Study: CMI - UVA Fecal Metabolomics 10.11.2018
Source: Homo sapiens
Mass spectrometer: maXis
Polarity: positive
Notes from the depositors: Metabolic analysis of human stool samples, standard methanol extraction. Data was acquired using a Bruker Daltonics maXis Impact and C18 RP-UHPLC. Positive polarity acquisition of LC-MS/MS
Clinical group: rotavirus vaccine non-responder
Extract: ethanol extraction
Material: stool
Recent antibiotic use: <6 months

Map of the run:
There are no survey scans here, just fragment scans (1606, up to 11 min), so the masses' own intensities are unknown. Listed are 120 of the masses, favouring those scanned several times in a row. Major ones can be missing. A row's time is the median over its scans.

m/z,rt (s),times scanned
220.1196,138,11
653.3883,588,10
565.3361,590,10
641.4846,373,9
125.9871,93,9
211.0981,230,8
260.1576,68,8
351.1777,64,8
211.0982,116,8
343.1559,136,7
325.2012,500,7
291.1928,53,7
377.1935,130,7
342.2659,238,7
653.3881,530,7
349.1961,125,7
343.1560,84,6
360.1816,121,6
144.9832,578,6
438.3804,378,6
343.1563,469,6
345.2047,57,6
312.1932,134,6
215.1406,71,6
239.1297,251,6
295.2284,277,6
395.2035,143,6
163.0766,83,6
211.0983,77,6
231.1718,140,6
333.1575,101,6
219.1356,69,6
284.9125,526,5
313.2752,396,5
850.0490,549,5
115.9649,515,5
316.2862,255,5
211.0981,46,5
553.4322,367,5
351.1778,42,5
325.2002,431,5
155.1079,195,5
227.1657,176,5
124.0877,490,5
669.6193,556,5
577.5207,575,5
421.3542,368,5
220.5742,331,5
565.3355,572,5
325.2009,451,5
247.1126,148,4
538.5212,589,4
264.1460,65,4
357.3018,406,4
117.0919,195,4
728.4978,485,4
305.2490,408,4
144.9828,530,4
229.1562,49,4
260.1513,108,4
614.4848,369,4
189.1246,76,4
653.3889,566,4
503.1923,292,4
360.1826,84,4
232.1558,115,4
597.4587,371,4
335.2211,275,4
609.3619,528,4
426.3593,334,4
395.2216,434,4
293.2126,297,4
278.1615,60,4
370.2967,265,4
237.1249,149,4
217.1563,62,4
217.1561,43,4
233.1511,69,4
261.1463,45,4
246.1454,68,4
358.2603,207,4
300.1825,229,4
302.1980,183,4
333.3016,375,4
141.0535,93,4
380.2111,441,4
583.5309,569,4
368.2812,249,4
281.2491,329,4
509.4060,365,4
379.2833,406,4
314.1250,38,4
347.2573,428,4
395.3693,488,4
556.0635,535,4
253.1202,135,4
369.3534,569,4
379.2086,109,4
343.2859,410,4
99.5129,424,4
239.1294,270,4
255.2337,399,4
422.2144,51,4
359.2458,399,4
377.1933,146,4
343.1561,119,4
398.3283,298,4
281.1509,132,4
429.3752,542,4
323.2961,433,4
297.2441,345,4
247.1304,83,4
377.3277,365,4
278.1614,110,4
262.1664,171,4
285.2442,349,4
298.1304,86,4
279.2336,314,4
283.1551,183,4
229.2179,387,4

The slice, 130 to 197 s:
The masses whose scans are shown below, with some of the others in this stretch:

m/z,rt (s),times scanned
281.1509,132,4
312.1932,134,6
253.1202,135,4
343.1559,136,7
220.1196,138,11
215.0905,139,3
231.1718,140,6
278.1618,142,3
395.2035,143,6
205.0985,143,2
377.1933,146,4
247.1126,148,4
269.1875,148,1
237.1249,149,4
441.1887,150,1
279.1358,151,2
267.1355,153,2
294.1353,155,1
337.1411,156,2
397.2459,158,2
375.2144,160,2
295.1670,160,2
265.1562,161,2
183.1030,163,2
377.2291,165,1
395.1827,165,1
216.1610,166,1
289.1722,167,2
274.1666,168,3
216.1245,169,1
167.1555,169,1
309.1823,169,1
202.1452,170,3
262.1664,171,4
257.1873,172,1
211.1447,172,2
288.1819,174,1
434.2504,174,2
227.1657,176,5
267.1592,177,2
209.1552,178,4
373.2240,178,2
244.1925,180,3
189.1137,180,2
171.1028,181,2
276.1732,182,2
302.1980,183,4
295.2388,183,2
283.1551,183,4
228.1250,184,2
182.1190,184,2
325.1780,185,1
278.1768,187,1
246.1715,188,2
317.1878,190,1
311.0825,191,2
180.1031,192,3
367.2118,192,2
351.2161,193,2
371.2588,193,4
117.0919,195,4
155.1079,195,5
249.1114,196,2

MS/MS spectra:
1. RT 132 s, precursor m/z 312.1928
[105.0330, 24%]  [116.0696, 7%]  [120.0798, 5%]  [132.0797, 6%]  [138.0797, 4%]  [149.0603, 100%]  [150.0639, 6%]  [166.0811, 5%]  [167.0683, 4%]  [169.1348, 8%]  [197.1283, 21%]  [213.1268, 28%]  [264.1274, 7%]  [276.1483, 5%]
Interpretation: Likely Val-pro-pro, CC(C)C(N)C(=O)N1CCCC1C(=O)N1CCCC1C(=O)O or a close isomer (C15H25N3O4, [M+H]+).
Peaks: 213.1268 C13H15N3+•; 169.1348 C9H17N2O+; 149.0603 C9H9O2+; 105.0330 C5H3N3+•

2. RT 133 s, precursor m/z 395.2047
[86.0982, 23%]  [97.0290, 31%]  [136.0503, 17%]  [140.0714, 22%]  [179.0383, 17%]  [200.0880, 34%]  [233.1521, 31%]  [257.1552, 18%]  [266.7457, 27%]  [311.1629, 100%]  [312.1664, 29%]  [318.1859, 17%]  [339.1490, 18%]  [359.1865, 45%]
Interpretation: Losses from the precursor: C6H10O5 to 233.1521.

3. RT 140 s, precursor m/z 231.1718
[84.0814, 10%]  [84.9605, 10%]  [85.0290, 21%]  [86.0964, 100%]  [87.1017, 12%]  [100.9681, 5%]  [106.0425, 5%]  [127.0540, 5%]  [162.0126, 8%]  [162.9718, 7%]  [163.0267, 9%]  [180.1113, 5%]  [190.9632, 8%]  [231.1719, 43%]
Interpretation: Likely formula C11H22N2O3 ([M+H]+, ion C11H23N2O3+). Class: Carboxylic acids and derivatives.
Peaks: 231.1719 precursor; 127.0540 C10H7+; 86.0964 C5H12N+; 85.0290 C4H5O2+; 84.0814 C5H10N+

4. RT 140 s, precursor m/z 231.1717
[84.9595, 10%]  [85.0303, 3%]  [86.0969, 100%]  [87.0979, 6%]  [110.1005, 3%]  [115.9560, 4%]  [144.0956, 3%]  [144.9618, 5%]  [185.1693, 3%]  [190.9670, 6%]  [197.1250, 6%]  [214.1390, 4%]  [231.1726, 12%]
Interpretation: Likely formula C11H22N2O3 ([M+H]+, ion C11H23N2O3+). Class: Carboxylic acids and derivatives.
Peaks: 231.1726 precursor; 86.0969 C5H12N+

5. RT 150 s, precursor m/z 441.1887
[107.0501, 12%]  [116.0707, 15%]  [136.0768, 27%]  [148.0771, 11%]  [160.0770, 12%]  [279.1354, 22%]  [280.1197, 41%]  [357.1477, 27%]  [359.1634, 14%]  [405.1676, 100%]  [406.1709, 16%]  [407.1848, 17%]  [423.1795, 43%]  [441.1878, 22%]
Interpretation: Likely formula C20H28N2O9 ([M+H]+, ion C20H29N2O9+). Class: Carboxylic acids and derivatives.
Candidates for C20H28N2O9 [M+H]+, with the chance of each: O=C(CNC(Cc1ccc(O)cc1)C(=O)N1CCCC1C(=O)O)C(O)C(O)C(O)CO (in silico), p=7%; O=C(O)C1CCCN1C(=O)C(Cc1ccc(O)cc1)NCC1(O)OC(CO)C(O)C1O (in silico), p=6%; none of these, p=87%
Peaks: 441.1878 precursor; 423.1795 C20H27N2O8+; 405.1676 C20H25N2O7+; 359.1634 C19H23N2O5+; 357.1477 C19H21N2O5+; 280.1197 C14H18NO5+; 279.1354 C14H19N2O4+; 160.0770 C10H10NO+; 148.0771 C9H10NO+; 136.0768 C8H10NO+; 116.0707 C5H10NO2+; 107.0501 C7H7O+

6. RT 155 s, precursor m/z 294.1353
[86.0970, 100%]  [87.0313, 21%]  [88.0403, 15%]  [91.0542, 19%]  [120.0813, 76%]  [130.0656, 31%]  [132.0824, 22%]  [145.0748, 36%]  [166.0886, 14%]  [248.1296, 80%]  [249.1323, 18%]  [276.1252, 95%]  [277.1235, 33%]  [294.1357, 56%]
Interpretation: The ion is C15H20NO5+.
Peaks: 294.1357 precursor; 276.1252 C15H18NO4+; 248.1296 C14H18NO3+; 132.0824 C9H10N+; 130.0656 C9H8N+; 120.0813 C8H10N+; 91.0542 C7H7+; 88.0403 C3H6NO2+; 86.0970 C5H12N+

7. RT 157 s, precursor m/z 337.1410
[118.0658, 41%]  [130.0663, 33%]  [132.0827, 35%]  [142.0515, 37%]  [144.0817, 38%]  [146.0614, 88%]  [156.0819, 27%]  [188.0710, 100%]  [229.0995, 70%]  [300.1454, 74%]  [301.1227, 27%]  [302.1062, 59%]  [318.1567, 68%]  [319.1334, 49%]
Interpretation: Likely formula C16H20N2O6 ([M+H]+, ion C16H21N2O6+).
Candidates for C16H20N2O6 [M+H]+, with the chance of each: NC(Cc1cn(C2OCC(O)C(O)C2O)c2ccccc12)C(=O)O, p=13%; NC(Cc1cn(C2OC(CO)C(O)C2O)c2ccccc12)C(=O)O (in silico), p=7%; O=C(O)C1Cc2c([nH]c3ccccc23)C(C(O)C(O)C(O)CO)N1, p=3%; none of these, p=77%
Peaks: 229.0995 C13H13N2O2+; 188.0710 C11H10NO2+; 156.0819 C11H10N+; 146.0614 C9H8NO+; 144.0817 C10H10N+; 142.0515 C6H8NO3+; 130.0663 C9H8N+; 118.0658 C8H8N+

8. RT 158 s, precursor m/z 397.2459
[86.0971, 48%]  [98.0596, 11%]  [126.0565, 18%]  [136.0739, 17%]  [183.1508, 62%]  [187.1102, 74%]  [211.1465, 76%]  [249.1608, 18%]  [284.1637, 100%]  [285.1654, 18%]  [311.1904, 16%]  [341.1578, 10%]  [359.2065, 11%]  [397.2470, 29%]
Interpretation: Likely formula C19H32N4O5 ([M+H]+, ion C19H33N4O5+). Class: Polypeptides.
Candidates for C19H32N4O5 [M+H]+, with the chance of each: CCC(C)C(N)C(=O)N1CCCC1C(=O)N1CCCC1C(=O)NC(C)C(=O)O (in silico), p=9%; CC(C)CC(N)C(=O)N1CCCC1C(=O)N1CCCC1C(=O)NC(C)C(=O)O (in silico), p=8%; none of these, p=83%
Peaks: 397.2470 precursor; 311.1904 C18H23N4O+; 249.1608 C14H21N2O2+; 211.1465 C11H19N2O2+; 183.1508 C10H19N2O+; 126.0565 C6H8NO2+; 86.0971 C5H12N+

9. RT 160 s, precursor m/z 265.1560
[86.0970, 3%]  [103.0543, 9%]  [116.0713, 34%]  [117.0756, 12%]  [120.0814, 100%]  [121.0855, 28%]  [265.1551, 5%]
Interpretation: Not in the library, but it fragments like Phenylalanylisoleucine (CCC(C)C(NC(=O)C(N)Cc1ccccc1)C(=O)O) offset by -14.0157 = -CH2. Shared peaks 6, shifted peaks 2. Ion C14H21N2O3+, neutral C14H20N2O3. Suggests one CH2 fewer (demethylated form or lower homolog). Treat the relationship as a lead only.
Peaks: 265.1551 precursor; 120.0814 C8H10N+; 116.0713 C5H10NO2+; 103.0543 C8H7+; 86.0970 C5H12N+

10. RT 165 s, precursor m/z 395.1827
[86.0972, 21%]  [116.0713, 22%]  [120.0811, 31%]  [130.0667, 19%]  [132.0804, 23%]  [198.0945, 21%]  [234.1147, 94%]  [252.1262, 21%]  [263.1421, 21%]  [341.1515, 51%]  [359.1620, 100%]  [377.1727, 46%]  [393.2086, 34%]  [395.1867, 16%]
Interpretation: Likely formula C19H26N2O7 ([M+H]+, ion C19H27N2O7+). Class: Carboxylic acids and derivatives.
Peaks: 395.1867 precursor; 377.1727 C19H25N2O6+; 359.1620 C19H23N2O5+; 341.1515 C19H21N2O4+; 263.1421 C14H19N2O3+; 252.1262 C13H18NO4+; 234.1147 C13H16NO3+; 130.0667 C9H8N+; 120.0811 C8H10N+; 116.0713 C5H10NO2+; 86.0972 C5H12N+

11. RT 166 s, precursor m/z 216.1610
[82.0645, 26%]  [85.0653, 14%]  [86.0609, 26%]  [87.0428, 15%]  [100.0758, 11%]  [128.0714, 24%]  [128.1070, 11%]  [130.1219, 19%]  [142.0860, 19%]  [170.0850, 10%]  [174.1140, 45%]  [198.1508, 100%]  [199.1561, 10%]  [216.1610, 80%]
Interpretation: Likely formula C11H21NO3 ([M+H]+, ion C11H22NO3+).
Peaks: 216.1610 precursor; 198.1508 C11H20NO2+; 174.1140 C8H16NO3+; 128.1070 C7H14NO+; 128.0714 C6H10NO2+; 100.0758 C5H10NO+; 86.0609 C4H8NO+; 85.0653 C5H9O+

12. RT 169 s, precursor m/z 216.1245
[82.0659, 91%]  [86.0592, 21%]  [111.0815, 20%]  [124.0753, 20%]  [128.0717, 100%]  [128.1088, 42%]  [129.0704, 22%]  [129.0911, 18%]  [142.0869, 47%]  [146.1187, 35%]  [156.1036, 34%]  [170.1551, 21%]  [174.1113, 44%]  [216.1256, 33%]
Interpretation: The ion is C10H18NO4+.
Peaks: 216.1256 precursor; 156.1036 C8H14NO2+; 146.1187 C7H16NO2+; 142.0869 C7H12NO2+; 129.0911 C7H13O2+; 128.1088 C7H14NO+; 128.0717 C6H10NO2+; 111.0815 C7H11O+; 82.0659 C5H8N+

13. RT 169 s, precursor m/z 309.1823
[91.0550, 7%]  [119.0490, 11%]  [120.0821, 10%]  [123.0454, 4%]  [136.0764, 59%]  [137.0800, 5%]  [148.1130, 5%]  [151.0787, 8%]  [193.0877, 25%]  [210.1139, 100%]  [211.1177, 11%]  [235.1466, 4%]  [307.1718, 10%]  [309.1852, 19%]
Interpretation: Likely formula C16H24N2O4 ([M+H]+, ion C16H25N2O4+). Class: Carboxylic acids and derivatives.
Candidates for C16H24N2O4 [M+H]+, with the chance of each: CCOC(=O)C(Cc1ccc(O)cc1)NC(=O)C(N)C(C)C (in silico), p=20%; none of these, p=80%
Peaks: 309.1852 precursor; 235.1466 C13H19N2O2+; 210.1139 C11H16NO3+; 193.0877 C11H13O3+; 148.1130 C10H14N+; 136.0764 C8H10NO+; 123.0454 C7H7O2+; 120.0821 C8H10N+; 119.0490 C8H7O+; 91.0550 C7H7+

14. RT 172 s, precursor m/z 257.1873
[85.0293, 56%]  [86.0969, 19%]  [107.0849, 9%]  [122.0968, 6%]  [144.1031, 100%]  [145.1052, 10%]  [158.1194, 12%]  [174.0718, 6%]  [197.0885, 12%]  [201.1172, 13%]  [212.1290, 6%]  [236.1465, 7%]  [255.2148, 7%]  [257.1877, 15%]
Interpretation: Likely formula C13H24N2O3 ([M+H]+, ion C13H25N2O3+). Class: Carboxylic acids and derivatives.
Peaks: 257.1877 precursor; 212.1290 C11H18NO3+; 158.1194 C8H16NO2+; 144.1031 C7H14NO2+; 122.0968 C8H12N+; 86.0969 C5H12N+; 85.0293 C4H5O2+

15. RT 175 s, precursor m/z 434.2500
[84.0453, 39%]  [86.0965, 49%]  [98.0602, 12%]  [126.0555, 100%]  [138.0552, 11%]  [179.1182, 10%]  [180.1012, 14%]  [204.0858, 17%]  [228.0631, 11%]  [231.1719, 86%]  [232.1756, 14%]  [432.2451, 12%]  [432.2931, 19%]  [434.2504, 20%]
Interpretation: Likely formula C19H35N3O8 ([M+H]+, ion C19H36N3O8+). A better scan would help confirm this.
Peaks: 231.1719 C11H23N2O3+; 228.0631 C8H10N3O5+; 179.1182 C10H15N2O+; 138.0552 C7H8NO2+; 126.0555 C6H8NO2+; 98.0602 C5H8NO+; 86.0965 C5H12N+; 84.0453 C4H6NO+

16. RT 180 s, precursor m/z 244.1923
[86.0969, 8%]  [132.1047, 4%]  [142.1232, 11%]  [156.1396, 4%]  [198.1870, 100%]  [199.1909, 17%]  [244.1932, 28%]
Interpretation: Likely formula C13H25NO3 ([M+H]+, ion C13H26NO3+). Class: Carboxylic acids and derivatives.
Peaks: 244.1932 precursor; 198.1870 C12H24NO+; 156.1396 C9H18NO+; 142.1232 C8H16NO+; 86.0969 C5H12N+

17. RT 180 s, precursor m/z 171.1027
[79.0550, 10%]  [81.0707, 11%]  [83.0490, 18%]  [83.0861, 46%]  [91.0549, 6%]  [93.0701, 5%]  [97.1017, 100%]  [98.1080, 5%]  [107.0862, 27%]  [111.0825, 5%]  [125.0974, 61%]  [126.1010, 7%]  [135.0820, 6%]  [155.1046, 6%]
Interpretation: The ion is C9H15O3+.
Peaks: 135.0820 C9H11O+; 125.0974 C8H13O+; 107.0862 C8H11+; 97.1017 C7H13+; 93.0701 C7H9+; 91.0549 C7H7+; 83.0861 C6H11+; 83.0490 C5H7O+; 81.0707 C6H9+; 79.0550 C6H7+

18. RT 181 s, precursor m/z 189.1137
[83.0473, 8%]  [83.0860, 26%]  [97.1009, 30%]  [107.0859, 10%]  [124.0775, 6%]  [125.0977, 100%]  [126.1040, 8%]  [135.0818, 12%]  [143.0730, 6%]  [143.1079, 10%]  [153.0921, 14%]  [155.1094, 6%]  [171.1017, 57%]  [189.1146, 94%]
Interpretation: Tentative: Azelaic acid (C9H16O4, [M+H]+), O=C(O)CCCCCCCC(=O)O, or a close isomer. Shorthand FA 9:1;O2. Compound class: Lipids and lipid-like molecules / Fatty Acyls.
Peaks: 189.1146 precursor; 171.1017 C9H15O3+; 153.0921 C9H13O2+; 143.1079 C8H15O2+; 135.0818 C9H11O+; 125.0977 C8H13O+; 107.0859 C8H11+; 97.1009 C7H13+; 83.0860 C6H11+

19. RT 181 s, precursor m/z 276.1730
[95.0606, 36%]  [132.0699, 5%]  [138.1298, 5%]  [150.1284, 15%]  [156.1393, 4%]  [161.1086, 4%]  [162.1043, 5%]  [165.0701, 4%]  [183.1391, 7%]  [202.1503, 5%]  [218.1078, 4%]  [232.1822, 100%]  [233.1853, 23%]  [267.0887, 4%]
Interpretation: The ion is C15H22N3O2+.
Candidates for C15H21N3O2 [M+H]+, with the chance of each: CCCCCc1cccn1C(Cc1cnc[nH]1)C(=O)O (in silico), p=12%; none of these, p=88%
Peaks: 232.1822 C14H22N3+; 183.1391 C11H19O2+; 165.0701 C13H9+; 162.1043 C9H12N3+; 161.1086 C10H13N2+; 156.1393 C9H18NO+; 150.1284 C10H16N+; 95.0606 C5H7N2+

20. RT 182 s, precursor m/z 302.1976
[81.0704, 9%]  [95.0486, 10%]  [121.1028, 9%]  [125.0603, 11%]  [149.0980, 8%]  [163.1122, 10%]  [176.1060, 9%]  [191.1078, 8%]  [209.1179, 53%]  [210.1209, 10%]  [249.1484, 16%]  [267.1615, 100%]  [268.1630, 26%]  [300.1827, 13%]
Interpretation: Likely formula C15H24O5 ([M+NH4]+, ion C15H28NO5+).
Peaks: 267.1615 C15H23O4+; 209.1179 C12H17O3+; 191.1078 C12H15O2+; 163.1122 C11H15O+; 149.0980 C10H13O+; 125.0603 C7H9O2+; 121.1028 C9H13+; 81.0704 C6H9+

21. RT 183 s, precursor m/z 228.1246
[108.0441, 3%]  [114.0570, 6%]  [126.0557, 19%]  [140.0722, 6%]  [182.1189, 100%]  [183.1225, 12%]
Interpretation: Likely formula C11H17NO4 ([M+H]+, ion C11H18NO4+). Class: Carboxylic acids and derivatives.
Candidates for C11H17NO4 [M+H]+, with the chance of each: 2-(2,6-dioxopiperidin-1-yl)-4-methylpentanoic acid, CC(C)CC(C(=O)O)N1C(=O)CCCC1=O, p=14%; 2-(2,6-dioxopiperidin-1-yl)-3-methylpentanoic acid, CCC(C)C(C(=O)O)N1C(=O)CCCC1=O, p=14%; 2-(2,6-dioxopiperidin-1-yl)hexanoic acid, CCCCC(C(=O)O)N1C(=O)CCCC1=O, p=8%; none of these, p=64%
Peaks: 182.1189 C10H16NO2+; 140.0722 C7H10NO2+; 126.0557 C6H8NO2+

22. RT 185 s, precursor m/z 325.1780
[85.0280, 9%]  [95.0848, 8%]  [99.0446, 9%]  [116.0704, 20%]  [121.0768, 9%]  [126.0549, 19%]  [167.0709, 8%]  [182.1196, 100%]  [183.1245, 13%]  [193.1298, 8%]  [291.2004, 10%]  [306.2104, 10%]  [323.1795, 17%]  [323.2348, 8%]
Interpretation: Candidate ion formulas, none certain: C16H25N2O5+ 0.58. Top candidate: [M+H]+ of C16H24N2O5. Under C16H25N2O5+: assigned ions: 182.1196 C10H16NO2+, 167.0709 C9H11O3+, 126.0549 C6H8NO2+, 121.0768 C7H9N2+, 116.0704 C5H10NO2+, 99.0446 C5H7O2+, 85.0280 C4H5O2+.

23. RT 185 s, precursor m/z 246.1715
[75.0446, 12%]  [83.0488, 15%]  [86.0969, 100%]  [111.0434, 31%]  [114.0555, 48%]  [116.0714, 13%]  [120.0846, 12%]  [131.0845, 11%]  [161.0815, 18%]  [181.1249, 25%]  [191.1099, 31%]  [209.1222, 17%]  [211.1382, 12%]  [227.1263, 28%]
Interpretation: Best ion formula, uncertain: C12H24NO4+. Class: Carboxylic acids and derivatives.
Peaks: 161.0815 C7H13O4+; 116.0714 C5H10NO2+; 114.0555 C5H8NO2+; 86.0969 C5H12N+; 83.0488 C5H7O+; 75.0446 C3H7O2+

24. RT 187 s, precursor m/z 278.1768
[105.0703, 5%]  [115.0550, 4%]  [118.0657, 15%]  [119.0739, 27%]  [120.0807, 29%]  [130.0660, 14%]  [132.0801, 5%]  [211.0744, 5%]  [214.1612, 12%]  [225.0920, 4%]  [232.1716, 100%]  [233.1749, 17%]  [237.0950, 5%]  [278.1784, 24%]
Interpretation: Likely formula C16H23NO3 ([M+H]+, ion C16H24NO3+). Class: Carboxylic acids and derivatives.
Candidates for C16H23NO3 [M+H]+, with the chance of each: CCCCCC(=O)CNC(Cc1ccccc1)C(=O)O (in silico), p=18%; none of these, p=82%
Peaks: 278.1784 precursor; 232.1716 C15H22NO+; 214.1612 C15H20N+; 130.0660 C9H8N+; 120.0807 C8H10N+; 119.0739 C8H9N+•; 118.0657 C8H8N+; 115.0550 C9H7+; 105.0703 C8H9+

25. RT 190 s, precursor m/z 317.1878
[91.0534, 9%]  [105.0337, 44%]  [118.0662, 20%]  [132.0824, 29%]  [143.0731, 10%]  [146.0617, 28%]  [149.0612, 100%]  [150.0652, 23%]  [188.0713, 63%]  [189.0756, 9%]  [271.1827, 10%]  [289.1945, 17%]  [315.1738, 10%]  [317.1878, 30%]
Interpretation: Likely formula C18H24N2O3 ([M+H]+, ion C18H25N2O3+).
Peaks: 317.1878 precursor; 289.1945 C17H25N2O2+; 271.1827 C17H23N2O+; 188.0713 C11H10NO2+; 149.0612 C9H9O2+; 146.0617 C9H8NO+; 132.0824 C9H10N+; 118.0662 C8H8N+; 105.0337 C7H5O+

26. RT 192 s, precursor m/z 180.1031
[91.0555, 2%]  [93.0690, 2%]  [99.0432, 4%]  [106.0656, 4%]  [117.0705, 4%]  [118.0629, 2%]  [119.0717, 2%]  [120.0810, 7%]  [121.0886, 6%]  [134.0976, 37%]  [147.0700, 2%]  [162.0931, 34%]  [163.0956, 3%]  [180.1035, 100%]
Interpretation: Likely formula C10H13NO2 ([M+H]+, ion C10H14NO2+).
Peaks: 180.1035 precursor; 162.0931 C10H12NO+; 134.0976 C9H12N+; 121.0886 C8H11N+•; 120.0810 C8H10N+; 117.0705 C9H9+; 106.0656 C7H8N+; 91.0555 C7H7+

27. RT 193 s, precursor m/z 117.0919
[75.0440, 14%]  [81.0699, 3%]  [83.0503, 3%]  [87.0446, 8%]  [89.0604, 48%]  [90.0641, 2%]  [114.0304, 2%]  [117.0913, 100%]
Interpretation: Likely formula C6H12O2 ([M+H]+, ion C6H13O2+). Class: Fatty Acyls.
Candidates for C6H12O2 [M+H]+, with the chance of each: hexanoate, CCCCCC(=O)O, p=37%; 4-Methylvaleric acid, CC(C)CCC(=O)O, p=7%; 2-Methylvaleric Acid, CCCC(C)C(=O)O, p=4%; 2,2-dimethylbutyric acid, CCC(C)(C)C(=O)O, p=3%; 2-ethylbutyric acid, CCC(CC)C(=O)O, p=3%; none of these, p=46%
Peaks: 117.0913 precursor; 89.0604 C4H9O2+; 87.0446 C4H7O2+; 83.0503 C5H7O+; 81.0699 C6H9+; 75.0440 C3H7O2+

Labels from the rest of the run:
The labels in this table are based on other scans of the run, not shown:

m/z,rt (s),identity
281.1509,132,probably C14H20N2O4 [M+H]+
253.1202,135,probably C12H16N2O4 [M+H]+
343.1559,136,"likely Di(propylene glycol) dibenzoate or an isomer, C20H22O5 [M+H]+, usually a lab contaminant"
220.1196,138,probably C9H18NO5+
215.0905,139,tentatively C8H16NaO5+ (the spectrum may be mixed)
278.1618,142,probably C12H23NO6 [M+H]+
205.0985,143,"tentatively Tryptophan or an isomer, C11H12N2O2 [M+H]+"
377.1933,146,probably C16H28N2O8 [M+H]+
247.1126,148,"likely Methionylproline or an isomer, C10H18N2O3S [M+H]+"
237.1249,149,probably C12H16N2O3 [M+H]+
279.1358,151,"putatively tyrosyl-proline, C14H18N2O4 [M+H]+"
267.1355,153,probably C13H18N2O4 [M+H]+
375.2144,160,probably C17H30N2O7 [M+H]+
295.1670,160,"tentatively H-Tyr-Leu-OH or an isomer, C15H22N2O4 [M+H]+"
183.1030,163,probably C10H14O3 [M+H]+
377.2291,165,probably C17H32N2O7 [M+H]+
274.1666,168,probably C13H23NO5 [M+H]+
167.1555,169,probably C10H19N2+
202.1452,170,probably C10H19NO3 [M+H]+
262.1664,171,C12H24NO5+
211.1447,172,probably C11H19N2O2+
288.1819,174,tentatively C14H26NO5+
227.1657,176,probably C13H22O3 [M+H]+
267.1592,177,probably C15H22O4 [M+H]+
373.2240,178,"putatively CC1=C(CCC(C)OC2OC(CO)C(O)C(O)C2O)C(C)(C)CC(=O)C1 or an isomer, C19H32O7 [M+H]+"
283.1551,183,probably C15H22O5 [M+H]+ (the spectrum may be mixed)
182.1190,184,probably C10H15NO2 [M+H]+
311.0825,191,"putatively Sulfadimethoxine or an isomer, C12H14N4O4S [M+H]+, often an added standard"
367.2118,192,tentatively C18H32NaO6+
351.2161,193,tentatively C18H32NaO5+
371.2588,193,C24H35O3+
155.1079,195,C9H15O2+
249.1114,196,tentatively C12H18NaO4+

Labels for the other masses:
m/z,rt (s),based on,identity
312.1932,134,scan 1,"likely Val-pro-pro or an isomer, C15H25N3O4 [M+H]+"
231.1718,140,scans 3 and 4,probably C11H22N2O3 [M+H]+
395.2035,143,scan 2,unknown
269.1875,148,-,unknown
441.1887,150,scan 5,probably C20H28N2O9 [M+H]+
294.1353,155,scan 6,C15H20NO5+
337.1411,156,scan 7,probably C16H20N2O6 [M+H]+
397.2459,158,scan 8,probably C19H32N4O5 [M+H]+
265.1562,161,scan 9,C14H21N2O3+
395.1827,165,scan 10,probably C19H26N2O7 [M+H]+
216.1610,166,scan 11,probably C11H21NO3 [M+H]+
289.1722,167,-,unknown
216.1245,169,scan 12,C10H18NO4+
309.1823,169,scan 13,probably C16H24N2O4 [M+H]+
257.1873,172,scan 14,probably C13H24N2O3 [M+H]+
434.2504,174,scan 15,probably C19H35N3O8 [M+H]+
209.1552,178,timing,probably [M+H-H2O]+ of the molecule that gives 227.1657 (C13H22O3)
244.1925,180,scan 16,probably C13H25NO3 [M+H]+
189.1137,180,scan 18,"tentatively Azelaic acid or an isomer, C9H16O4 [M+H]+"
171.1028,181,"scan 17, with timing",probably [M+H-H2O]+ of the molecule that gives 189.1137 (tentatively Azelaic acid or an isomer)
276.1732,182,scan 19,C15H22N3O2+
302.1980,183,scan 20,probably C15H24O5 [M+NH4]+
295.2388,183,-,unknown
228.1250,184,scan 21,probably C11H17NO4 [M+H]+
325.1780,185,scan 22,unknown
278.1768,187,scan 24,probably C16H23NO3 [M+H]+
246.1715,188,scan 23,tentatively C12H24NO4+
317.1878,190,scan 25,probably C18H24N2O3 [M+H]+
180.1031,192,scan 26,probably C10H13NO2 [M+H]+
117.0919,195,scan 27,probably C6H12O2 [M+H]+

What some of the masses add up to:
- At 176 s, 2 masses probably come from one molecule, C13H22O3: 227.1657 [M+H]+ and 209.1552 [M+H-H2O]+.
- At 180 s, 2 masses probably come from one molecule, tentatively Azelaic acid or an isomer (C9H16O4): 189.1137 [M+H]+ and 171.1028 [M+H-H2O]+.